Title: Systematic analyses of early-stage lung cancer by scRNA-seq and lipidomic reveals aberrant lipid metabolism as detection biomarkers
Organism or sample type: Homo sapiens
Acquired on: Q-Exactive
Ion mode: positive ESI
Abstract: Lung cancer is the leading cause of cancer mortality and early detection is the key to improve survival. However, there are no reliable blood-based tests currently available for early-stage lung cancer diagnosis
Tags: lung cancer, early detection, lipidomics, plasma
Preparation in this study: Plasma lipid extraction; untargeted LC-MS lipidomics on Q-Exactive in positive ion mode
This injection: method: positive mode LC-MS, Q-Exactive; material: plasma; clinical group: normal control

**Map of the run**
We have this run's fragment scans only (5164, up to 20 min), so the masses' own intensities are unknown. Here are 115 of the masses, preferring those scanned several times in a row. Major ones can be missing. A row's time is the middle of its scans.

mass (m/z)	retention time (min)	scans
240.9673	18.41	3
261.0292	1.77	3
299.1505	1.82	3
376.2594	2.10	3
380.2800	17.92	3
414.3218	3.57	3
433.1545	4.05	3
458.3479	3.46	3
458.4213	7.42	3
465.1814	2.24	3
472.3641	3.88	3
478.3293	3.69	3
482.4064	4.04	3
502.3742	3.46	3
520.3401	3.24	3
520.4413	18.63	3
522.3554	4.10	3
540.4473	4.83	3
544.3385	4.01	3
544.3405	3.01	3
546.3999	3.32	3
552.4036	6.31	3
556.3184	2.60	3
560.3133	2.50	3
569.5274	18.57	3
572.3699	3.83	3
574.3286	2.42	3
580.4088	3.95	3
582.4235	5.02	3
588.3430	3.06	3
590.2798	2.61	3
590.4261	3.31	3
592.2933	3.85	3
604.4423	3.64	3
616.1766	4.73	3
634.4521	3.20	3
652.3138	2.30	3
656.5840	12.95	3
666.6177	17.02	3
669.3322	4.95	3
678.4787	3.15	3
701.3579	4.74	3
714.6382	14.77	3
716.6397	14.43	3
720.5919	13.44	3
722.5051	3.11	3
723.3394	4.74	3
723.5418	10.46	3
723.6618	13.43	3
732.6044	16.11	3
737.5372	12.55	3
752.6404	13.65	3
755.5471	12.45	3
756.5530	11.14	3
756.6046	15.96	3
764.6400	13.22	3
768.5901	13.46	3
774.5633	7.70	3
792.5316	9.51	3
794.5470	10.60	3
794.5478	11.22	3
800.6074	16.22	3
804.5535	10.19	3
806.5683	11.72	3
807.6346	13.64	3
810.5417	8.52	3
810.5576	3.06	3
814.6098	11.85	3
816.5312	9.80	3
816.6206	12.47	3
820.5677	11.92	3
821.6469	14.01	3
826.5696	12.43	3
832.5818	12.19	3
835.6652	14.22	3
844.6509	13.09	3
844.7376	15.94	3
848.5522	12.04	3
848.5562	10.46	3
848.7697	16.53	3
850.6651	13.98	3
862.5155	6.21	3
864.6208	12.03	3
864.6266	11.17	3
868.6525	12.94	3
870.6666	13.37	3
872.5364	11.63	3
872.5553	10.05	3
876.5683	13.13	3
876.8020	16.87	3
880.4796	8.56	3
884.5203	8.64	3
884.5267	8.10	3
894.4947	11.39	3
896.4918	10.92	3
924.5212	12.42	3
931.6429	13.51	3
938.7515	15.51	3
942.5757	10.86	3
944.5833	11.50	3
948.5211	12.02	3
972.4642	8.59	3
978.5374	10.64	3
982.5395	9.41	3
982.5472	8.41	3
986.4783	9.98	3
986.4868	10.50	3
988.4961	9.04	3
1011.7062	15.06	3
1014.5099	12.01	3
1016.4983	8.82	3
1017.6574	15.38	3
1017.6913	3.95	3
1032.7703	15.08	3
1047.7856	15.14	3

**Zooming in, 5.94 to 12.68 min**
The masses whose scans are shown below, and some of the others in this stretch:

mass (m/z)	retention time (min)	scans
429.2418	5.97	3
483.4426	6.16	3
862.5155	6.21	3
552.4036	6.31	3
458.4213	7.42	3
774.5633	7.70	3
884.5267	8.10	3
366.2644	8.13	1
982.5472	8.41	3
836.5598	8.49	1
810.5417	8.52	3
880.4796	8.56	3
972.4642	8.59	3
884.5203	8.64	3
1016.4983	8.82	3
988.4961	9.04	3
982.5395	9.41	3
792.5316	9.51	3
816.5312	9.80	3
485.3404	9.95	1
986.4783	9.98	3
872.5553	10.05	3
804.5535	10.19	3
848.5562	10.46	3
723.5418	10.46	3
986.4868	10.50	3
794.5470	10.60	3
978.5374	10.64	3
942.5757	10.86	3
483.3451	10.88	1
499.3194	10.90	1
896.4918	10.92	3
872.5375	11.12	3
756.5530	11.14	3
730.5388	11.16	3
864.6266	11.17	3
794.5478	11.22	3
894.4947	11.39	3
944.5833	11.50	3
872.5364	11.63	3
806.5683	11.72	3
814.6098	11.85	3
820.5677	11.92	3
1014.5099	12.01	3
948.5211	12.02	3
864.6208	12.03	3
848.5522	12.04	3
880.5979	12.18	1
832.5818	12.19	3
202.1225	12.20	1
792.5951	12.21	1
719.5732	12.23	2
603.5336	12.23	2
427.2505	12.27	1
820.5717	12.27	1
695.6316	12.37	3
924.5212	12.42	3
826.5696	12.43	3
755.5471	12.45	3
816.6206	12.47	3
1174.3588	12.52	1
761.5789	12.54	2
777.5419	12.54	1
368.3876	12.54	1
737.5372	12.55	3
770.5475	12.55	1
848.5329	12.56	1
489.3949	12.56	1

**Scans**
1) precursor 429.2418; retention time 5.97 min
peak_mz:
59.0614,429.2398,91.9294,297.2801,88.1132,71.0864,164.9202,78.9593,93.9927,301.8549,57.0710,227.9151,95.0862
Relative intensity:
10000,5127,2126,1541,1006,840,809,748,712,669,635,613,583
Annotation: Ranked ion formulas (unconfirmed): C21H37N2O5S+, score 0.14. By mass alone: 95.0862 C7H11+, 88.1132 C5H14N+, 71.0864 C5H11+, 59.0614 C2H7N2+, 57.0710 C4H9+.

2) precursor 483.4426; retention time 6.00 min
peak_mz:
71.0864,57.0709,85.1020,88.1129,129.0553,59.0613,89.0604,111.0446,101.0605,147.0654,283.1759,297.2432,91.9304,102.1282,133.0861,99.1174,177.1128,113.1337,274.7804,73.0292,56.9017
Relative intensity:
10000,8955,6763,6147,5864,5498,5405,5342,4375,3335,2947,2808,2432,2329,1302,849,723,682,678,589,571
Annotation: Ion C30H59O4+, likely [M+H]+ of C30H58O4; structure open. A better scan would help confirm this. Estimated probability 0.89.
Ranked candidates for C30H58O4 [M+H]+: bis(10-methylundecyl) hexanedioate, CC(C)CCCCCCCCCOC(=O)CCCCC(=O)OCCCCCCCCCC(C)C (0.13); didodecyl hexanedioate, CCCCCCCCCCCCOC(=O)CCCCC(=O)OCCCCCCCCCCCC (0.12); bis(2-ethyldecyl) hexanedioate, CCCCCCCCC(CC)COC(=O)CCCCC(=O)OCC(CC)CCCCCCCC (0.04); bis(2-butyloctyl) hexanedioate, CCCCCCC(CCCC)COC(=O)CCCCC(=O)OCC(CCCC)CCCCCC (0.03); not listed (0.68)
Peak assignments: 57.0709: C4H9+; 71.0864: C5H11+; 73.0292: C3H5O2+; 85.1020: C6H13+; 99.1174: C7H15+; 101.0605: C5H9O2+; 111.0446: C6H7O2+; 113.1337: C8H17+; 129.0553: C6H9O3+; 147.0654: C6H11O4+; 297.2432: C18H33O3+ loss of C12H26O

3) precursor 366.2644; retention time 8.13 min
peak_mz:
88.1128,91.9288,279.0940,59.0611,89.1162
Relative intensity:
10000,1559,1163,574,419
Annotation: By mass alone: 88.1128 C5H14N+, 59.0611 C2H7N2+.

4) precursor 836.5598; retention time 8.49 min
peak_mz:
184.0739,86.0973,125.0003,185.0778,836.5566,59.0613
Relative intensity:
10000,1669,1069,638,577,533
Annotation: By mass alone: 86.0973 C5H12N+, 59.0613 C2H7N2+.

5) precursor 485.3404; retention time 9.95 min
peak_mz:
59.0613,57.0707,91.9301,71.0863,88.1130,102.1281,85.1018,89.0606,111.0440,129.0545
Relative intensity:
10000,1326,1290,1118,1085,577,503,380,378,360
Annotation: Ranked ion formulas (unconfirmed): C26H49N2O4S+, score 0.33. By mass alone: 102.1281 C6H16N+, 88.1130 C5H14N+, 85.1018 C6H13+, 71.0863 C5H11+, 59.0613 C2H7N2+, 57.0707 C4H9+.

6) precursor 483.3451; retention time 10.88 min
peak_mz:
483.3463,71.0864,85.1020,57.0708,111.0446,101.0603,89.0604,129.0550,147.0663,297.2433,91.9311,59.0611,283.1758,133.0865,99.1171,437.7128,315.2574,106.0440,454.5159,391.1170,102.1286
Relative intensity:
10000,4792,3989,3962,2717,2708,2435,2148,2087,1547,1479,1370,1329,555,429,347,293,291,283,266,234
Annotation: Tentatively 2-O-(8-methylnonyl) 1-O-undecyl benzene-1,2-dicarboxylate, CCCCCCCCCCCOC(=O)c1ccccc1C(=O)OCCCCCCCC(C)C or a related isomer (C29H48O4, [M+Na]+). Another ion of the same compound would help confirm this. Estimated probability 0.51.
Peak assignments: 57.0708: C4H9+; 71.0864: C5H11+; 85.1020: C6H13+; 99.1171: C7H15+; 101.0603: C5H9O2+; 111.0446: C6H7O2+; 129.0550: C6H9O3+; 147.0663: C6H11O4+; 315.2574: C18H35O4+ loss of C11H13Na; 483.3463: precursor

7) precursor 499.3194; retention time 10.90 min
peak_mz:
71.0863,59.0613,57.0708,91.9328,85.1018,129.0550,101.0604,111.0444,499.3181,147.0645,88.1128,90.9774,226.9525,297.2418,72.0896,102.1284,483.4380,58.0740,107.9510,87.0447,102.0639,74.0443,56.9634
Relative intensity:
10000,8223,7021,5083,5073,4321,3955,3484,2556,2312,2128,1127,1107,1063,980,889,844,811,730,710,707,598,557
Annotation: Appears at about the same time as scan 6, and together they fit one molecule, C29H48O4, as [M+Na]+ there and [M+K]+ here. So this ion is probably C29H48KO4+.
Peak assignments: 57.0708: C4H9+; 71.0863: C5H11+; 85.1018: C6H13+; 87.0447: C4H7O2+; 101.0604: C5H9O2+; 111.0444: C6H7O2+; 129.0550: C6H9O3+; 297.2418: C18H33O3+; 499.3181: precursor

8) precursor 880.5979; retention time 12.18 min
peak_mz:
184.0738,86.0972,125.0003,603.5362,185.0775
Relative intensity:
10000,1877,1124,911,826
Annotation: Best ion formula, uncertain: C45H87NO13P+. A better scan would help confirm this. Estimated probability 0.76.
Peak assignments: 125.0003: C2H6O4P+; 184.0738: C5H15NO4P+; 603.5362: C39H71O4+

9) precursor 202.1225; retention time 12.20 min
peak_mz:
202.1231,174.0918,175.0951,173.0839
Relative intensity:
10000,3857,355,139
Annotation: [M+H]+ of C13H15NO; best candidate, uncertain: 6-ethoxy-2,4-dimethylquinoline, CCOc1ccc2nc(C)cc(C)c2c1. Estimated probability 0.67. Likely class: Quinolines and derivatives.
Ranked candidates for C13H15NO [M+H]+: 6-ethoxy-2,4-dimethylquinoline, CCOc1ccc2nc(C)cc(C)c2c1 (0.67); not listed (0.33)
Peak assignments: 174.0918: C11H12NO+ loss of C2H4; 202.1231: precursor

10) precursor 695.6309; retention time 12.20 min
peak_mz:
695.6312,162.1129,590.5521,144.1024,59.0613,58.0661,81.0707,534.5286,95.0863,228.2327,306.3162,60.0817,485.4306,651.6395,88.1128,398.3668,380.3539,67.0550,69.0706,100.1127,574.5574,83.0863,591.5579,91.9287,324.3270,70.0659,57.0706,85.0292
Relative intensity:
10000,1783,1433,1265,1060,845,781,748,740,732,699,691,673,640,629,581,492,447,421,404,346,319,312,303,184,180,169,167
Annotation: Best ion formula, uncertain: C42H83N2O5+. Estimated probability 0.76.
Peak assignments: 57.0706: C4H9+; 58.0661: C3H8N+; 59.0613: C2H7N2+; 60.0817: C3H10N+; 67.0550: C5H7+; 69.0706: C5H9+; 70.0659: C4H8N+; 81.0707: C6H9+; 83.0863: C6H11+; 85.0292: C4H5O2+; 88.1128: C5H14N+; 95.0863: C7H11+; 100.1127: C6H14N+; 144.1024: C7H14NO2+; 162.1129: C7H16NO3+; 228.2327: C14H30NO+; 306.3162: C21H40N+; 324.3270: C21H42NO+; 380.3539: C24H46NO2+; 398.3668: C24H48NO3+; 485.4306: C28H57N2O4+; 534.5286: C35H68NO2+ loss of C7H15NO3; 574.5574: C38H72NO2+ loss of C4H11NO3; 590.5521: C38H72NO3+ loss of C4H11NO2; 651.6395: C41H83N2O3+ loss of CO2; 695.6312: precursor

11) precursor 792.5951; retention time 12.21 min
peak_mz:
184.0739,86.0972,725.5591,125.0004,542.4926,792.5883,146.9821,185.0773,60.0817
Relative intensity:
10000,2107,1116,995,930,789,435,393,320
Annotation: Probably PC O-38:6, C46H82NO7P, as [M+H]+. Estimated probability 0.88.
Peak assignments: 86.0972: C5H12N+; 125.0004: C2H6O4P+; 184.0739: C5H15NO4P+; 792.5883: precursor

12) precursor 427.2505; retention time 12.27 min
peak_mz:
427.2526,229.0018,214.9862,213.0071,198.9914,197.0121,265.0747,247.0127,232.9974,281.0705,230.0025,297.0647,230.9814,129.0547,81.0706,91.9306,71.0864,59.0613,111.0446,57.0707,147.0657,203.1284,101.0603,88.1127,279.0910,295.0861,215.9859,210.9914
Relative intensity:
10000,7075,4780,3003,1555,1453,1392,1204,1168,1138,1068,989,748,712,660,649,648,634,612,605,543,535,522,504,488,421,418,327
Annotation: By mass alone: 88.1127 C5H14N+, 81.0706 C6H9+, 71.0864 C5H11+, 59.0613 C2H7N2+, 57.0707 C4H9+.

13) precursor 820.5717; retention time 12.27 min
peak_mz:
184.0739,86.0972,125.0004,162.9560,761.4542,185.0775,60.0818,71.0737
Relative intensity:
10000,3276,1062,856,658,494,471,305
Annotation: Best ion formula, uncertain: C43H83NO11P+. Estimated probability 0.63.
Peak assignments: 60.0818: C3H10N+; 86.0972: C5H12N+; 125.0004: C2H6O4P+; 184.0739: C5H15NO4P+

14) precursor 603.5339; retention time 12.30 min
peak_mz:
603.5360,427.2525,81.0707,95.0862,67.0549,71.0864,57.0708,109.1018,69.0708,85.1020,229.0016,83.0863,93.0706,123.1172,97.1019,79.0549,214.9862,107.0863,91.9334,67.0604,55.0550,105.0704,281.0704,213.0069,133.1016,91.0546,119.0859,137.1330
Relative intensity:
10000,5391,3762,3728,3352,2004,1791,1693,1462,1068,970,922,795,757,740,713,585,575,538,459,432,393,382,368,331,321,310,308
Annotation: Best ion formula, uncertain: C39H71O4+. This spectrum alone may not be enough to confirm it. Estimated probability 0.50.
Peak assignments: 55.0550: C4H7+; 57.0708: C4H9+; 67.0549: C5H7+; 69.0708: C5H9+; 71.0864: C5H11+; 79.0549: C6H7+; 81.0707: C6H9+; 83.0863: C6H11+; 85.1020: C6H13+; 91.0546: C7H7+; 93.0706: C7H9+; 95.0862: C7H11+; 97.1019: C7H13+; 105.0704: C8H9+; 107.0863: C8H11+; 109.1018: C8H13+; 119.0859: C9H11+; 123.1172: C9H15+; 133.1016: C10H13+; 137.1330: C10H17+; 603.5360: precursor

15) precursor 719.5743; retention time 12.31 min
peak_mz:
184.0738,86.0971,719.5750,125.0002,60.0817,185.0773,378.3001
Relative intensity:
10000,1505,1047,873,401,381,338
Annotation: Ion C39H80N2O7P+, likely [M+H]+ of C39H79N2O7P; structure open. Estimated probability 0.86.
Peak assignments: 60.0817: C3H10N+; 86.0971: C5H12N+; 184.0738: C5H15NO4P+; 719.5750: precursor

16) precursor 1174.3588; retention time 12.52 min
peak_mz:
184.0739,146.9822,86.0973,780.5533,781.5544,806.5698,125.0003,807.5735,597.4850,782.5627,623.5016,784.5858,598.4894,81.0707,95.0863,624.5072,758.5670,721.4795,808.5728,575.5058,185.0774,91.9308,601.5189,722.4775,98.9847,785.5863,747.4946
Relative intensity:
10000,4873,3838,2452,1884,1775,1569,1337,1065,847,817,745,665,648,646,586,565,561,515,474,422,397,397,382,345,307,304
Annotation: By mass alone: 95.0863 C7H11+, 86.0973 C5H12N+, 81.0707 C6H9+.

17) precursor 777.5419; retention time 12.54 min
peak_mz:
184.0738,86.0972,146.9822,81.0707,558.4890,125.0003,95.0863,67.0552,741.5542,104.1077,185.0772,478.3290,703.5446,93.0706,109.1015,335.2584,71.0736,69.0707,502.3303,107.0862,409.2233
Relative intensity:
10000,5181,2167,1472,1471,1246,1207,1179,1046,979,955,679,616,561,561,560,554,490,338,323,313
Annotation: By mass alone: 109.1015 C8H13+, 104.1077 C5H14NO+, 95.0863 C7H11+, 93.0706 C7H9+, 86.0972 C5H12N+, 81.0707 C6H9+, 67.0552 C5H7+.

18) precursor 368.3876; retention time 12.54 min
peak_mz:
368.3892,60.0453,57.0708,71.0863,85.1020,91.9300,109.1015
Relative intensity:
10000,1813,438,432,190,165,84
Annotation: Tentatively N-docosylacetamide, CCCCCCCCCCCCCCCCCCCCCCNC(C)=O or a related isomer (C24H49NO, [M+H]+). Estimated probability 0.55.
Peak assignments: 57.0708: C4H9+; 60.0453: C2H6NO+; 71.0863: C5H11+; 85.1020: C6H13+; 109.1015: C8H13+; 368.3892: precursor

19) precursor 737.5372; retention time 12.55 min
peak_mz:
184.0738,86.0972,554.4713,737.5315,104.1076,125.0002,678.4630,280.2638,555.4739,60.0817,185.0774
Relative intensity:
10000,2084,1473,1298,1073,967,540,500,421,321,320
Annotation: By mass alone: 104.1076 C5H14NO+, 86.0972 C5H12N+.

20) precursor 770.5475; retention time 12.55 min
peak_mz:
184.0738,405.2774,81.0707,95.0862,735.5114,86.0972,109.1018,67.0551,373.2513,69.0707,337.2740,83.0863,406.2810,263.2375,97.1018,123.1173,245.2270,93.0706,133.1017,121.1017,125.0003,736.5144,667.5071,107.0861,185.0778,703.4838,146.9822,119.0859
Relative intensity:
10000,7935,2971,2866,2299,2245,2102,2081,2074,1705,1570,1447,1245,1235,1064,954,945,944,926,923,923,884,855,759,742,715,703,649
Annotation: Best ion formula, uncertain: C42H78N2O8P+. The selected precursor is its M+1 isotope peak. Estimated probability 0.52.

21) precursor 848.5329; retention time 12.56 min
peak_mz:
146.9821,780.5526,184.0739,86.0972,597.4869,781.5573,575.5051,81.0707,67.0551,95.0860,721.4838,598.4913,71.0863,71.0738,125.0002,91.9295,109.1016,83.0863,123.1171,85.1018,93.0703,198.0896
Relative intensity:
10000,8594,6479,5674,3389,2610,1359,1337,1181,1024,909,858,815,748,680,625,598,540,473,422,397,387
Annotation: By mass alone: 109.1016 C8H13+, 95.0860 C7H11+, 86.0972 C5H12N+, 83.0863 C6H11+, 81.0707 C6H9+, 71.0863 C5H11+, 67.0551 C5H7+.

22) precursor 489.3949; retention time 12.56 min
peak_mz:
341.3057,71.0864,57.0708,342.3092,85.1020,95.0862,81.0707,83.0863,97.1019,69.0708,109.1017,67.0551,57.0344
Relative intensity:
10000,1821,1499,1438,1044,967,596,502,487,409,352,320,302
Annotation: Best ion formula, uncertain: C27H54NO6+. The selected precursor is its M+1 isotope peak. Estimated probability 0.56.

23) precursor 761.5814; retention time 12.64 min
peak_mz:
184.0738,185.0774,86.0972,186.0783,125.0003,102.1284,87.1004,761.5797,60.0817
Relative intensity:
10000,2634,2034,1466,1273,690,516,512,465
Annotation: By mass alone: 102.1284 C6H16N+, 86.0972 C5H12N+.

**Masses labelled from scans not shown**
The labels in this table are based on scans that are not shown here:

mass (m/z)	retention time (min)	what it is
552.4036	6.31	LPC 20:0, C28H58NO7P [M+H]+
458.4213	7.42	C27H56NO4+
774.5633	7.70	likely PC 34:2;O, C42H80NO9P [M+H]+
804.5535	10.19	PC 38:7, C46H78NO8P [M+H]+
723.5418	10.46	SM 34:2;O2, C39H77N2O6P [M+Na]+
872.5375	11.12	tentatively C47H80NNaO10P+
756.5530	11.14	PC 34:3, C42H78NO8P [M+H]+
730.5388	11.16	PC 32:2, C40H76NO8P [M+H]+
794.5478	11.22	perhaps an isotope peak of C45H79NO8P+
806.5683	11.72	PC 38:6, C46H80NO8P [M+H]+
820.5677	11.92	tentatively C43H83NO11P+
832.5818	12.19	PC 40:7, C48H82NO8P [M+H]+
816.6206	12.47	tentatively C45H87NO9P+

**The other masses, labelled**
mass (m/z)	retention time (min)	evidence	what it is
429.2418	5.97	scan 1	unknown
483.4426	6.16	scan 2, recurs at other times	probably C30H58O4 [M+H]+ (perhaps background, or a peak's tail)
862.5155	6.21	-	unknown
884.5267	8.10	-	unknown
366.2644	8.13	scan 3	unknown
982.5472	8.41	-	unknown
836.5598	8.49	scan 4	unknown
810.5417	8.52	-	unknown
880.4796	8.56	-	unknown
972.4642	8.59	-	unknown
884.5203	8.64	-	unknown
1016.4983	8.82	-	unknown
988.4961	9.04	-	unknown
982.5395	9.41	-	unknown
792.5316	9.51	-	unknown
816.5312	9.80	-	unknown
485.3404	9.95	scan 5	unknown
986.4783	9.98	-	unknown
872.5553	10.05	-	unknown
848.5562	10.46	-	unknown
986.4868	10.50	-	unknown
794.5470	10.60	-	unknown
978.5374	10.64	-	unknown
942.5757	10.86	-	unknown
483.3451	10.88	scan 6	tentatively 2-O-(8-methylnonyl) 1-O-undecyl benzene-1,2-dicarboxylate or an isomer, C29H48O4 [M+Na]+, usually a lab contaminant
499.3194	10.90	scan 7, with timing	probably [M+K]+ of the molecule that gives 483.3451 (C29H48O4), usually a lab contaminant
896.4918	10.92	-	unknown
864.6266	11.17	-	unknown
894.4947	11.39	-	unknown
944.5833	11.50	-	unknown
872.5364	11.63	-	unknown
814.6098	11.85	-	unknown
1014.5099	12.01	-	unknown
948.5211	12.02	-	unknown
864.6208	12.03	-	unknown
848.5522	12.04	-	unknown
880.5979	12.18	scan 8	tentatively C45H87NO13P+
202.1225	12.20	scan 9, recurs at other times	tentatively 6-ethoxy-2,4-dimethylquinoline, C13H15NO [M+H]+ (perhaps background, or a peak's tail)
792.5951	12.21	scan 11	likely PC O-38:6, C46H82NO7P [M+H]+
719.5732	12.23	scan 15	probably C39H79N2O7P [M+H]+
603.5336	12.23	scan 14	tentatively C39H71O4+
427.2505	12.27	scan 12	unknown
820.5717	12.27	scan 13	tentatively C43H83NO11P+
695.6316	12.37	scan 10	tentatively C42H83N2O5+
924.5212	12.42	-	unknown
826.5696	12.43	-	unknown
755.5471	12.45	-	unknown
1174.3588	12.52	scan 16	unknown
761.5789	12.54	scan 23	unknown
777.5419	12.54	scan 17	unknown
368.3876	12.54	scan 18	tentatively N-docosylacetamide or an isomer, C24H49NO [M+H]+
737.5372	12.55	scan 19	unknown
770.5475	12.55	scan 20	perhaps an isotope peak of C42H78N2O8P+
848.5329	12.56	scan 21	unknown
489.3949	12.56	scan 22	perhaps an isotope peak of C27H54NO6+

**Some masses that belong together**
- At 10.88 min, 2 masses probably come from one molecule, tentatively 2-O-(8-methylnonyl) 1-O-undecyl benzene-1,2-dicarboxylate or an isomer (C29H48O4), usually a lab contaminant: 483.3451 [M+Na]+ and 499.3194 [M+K]+.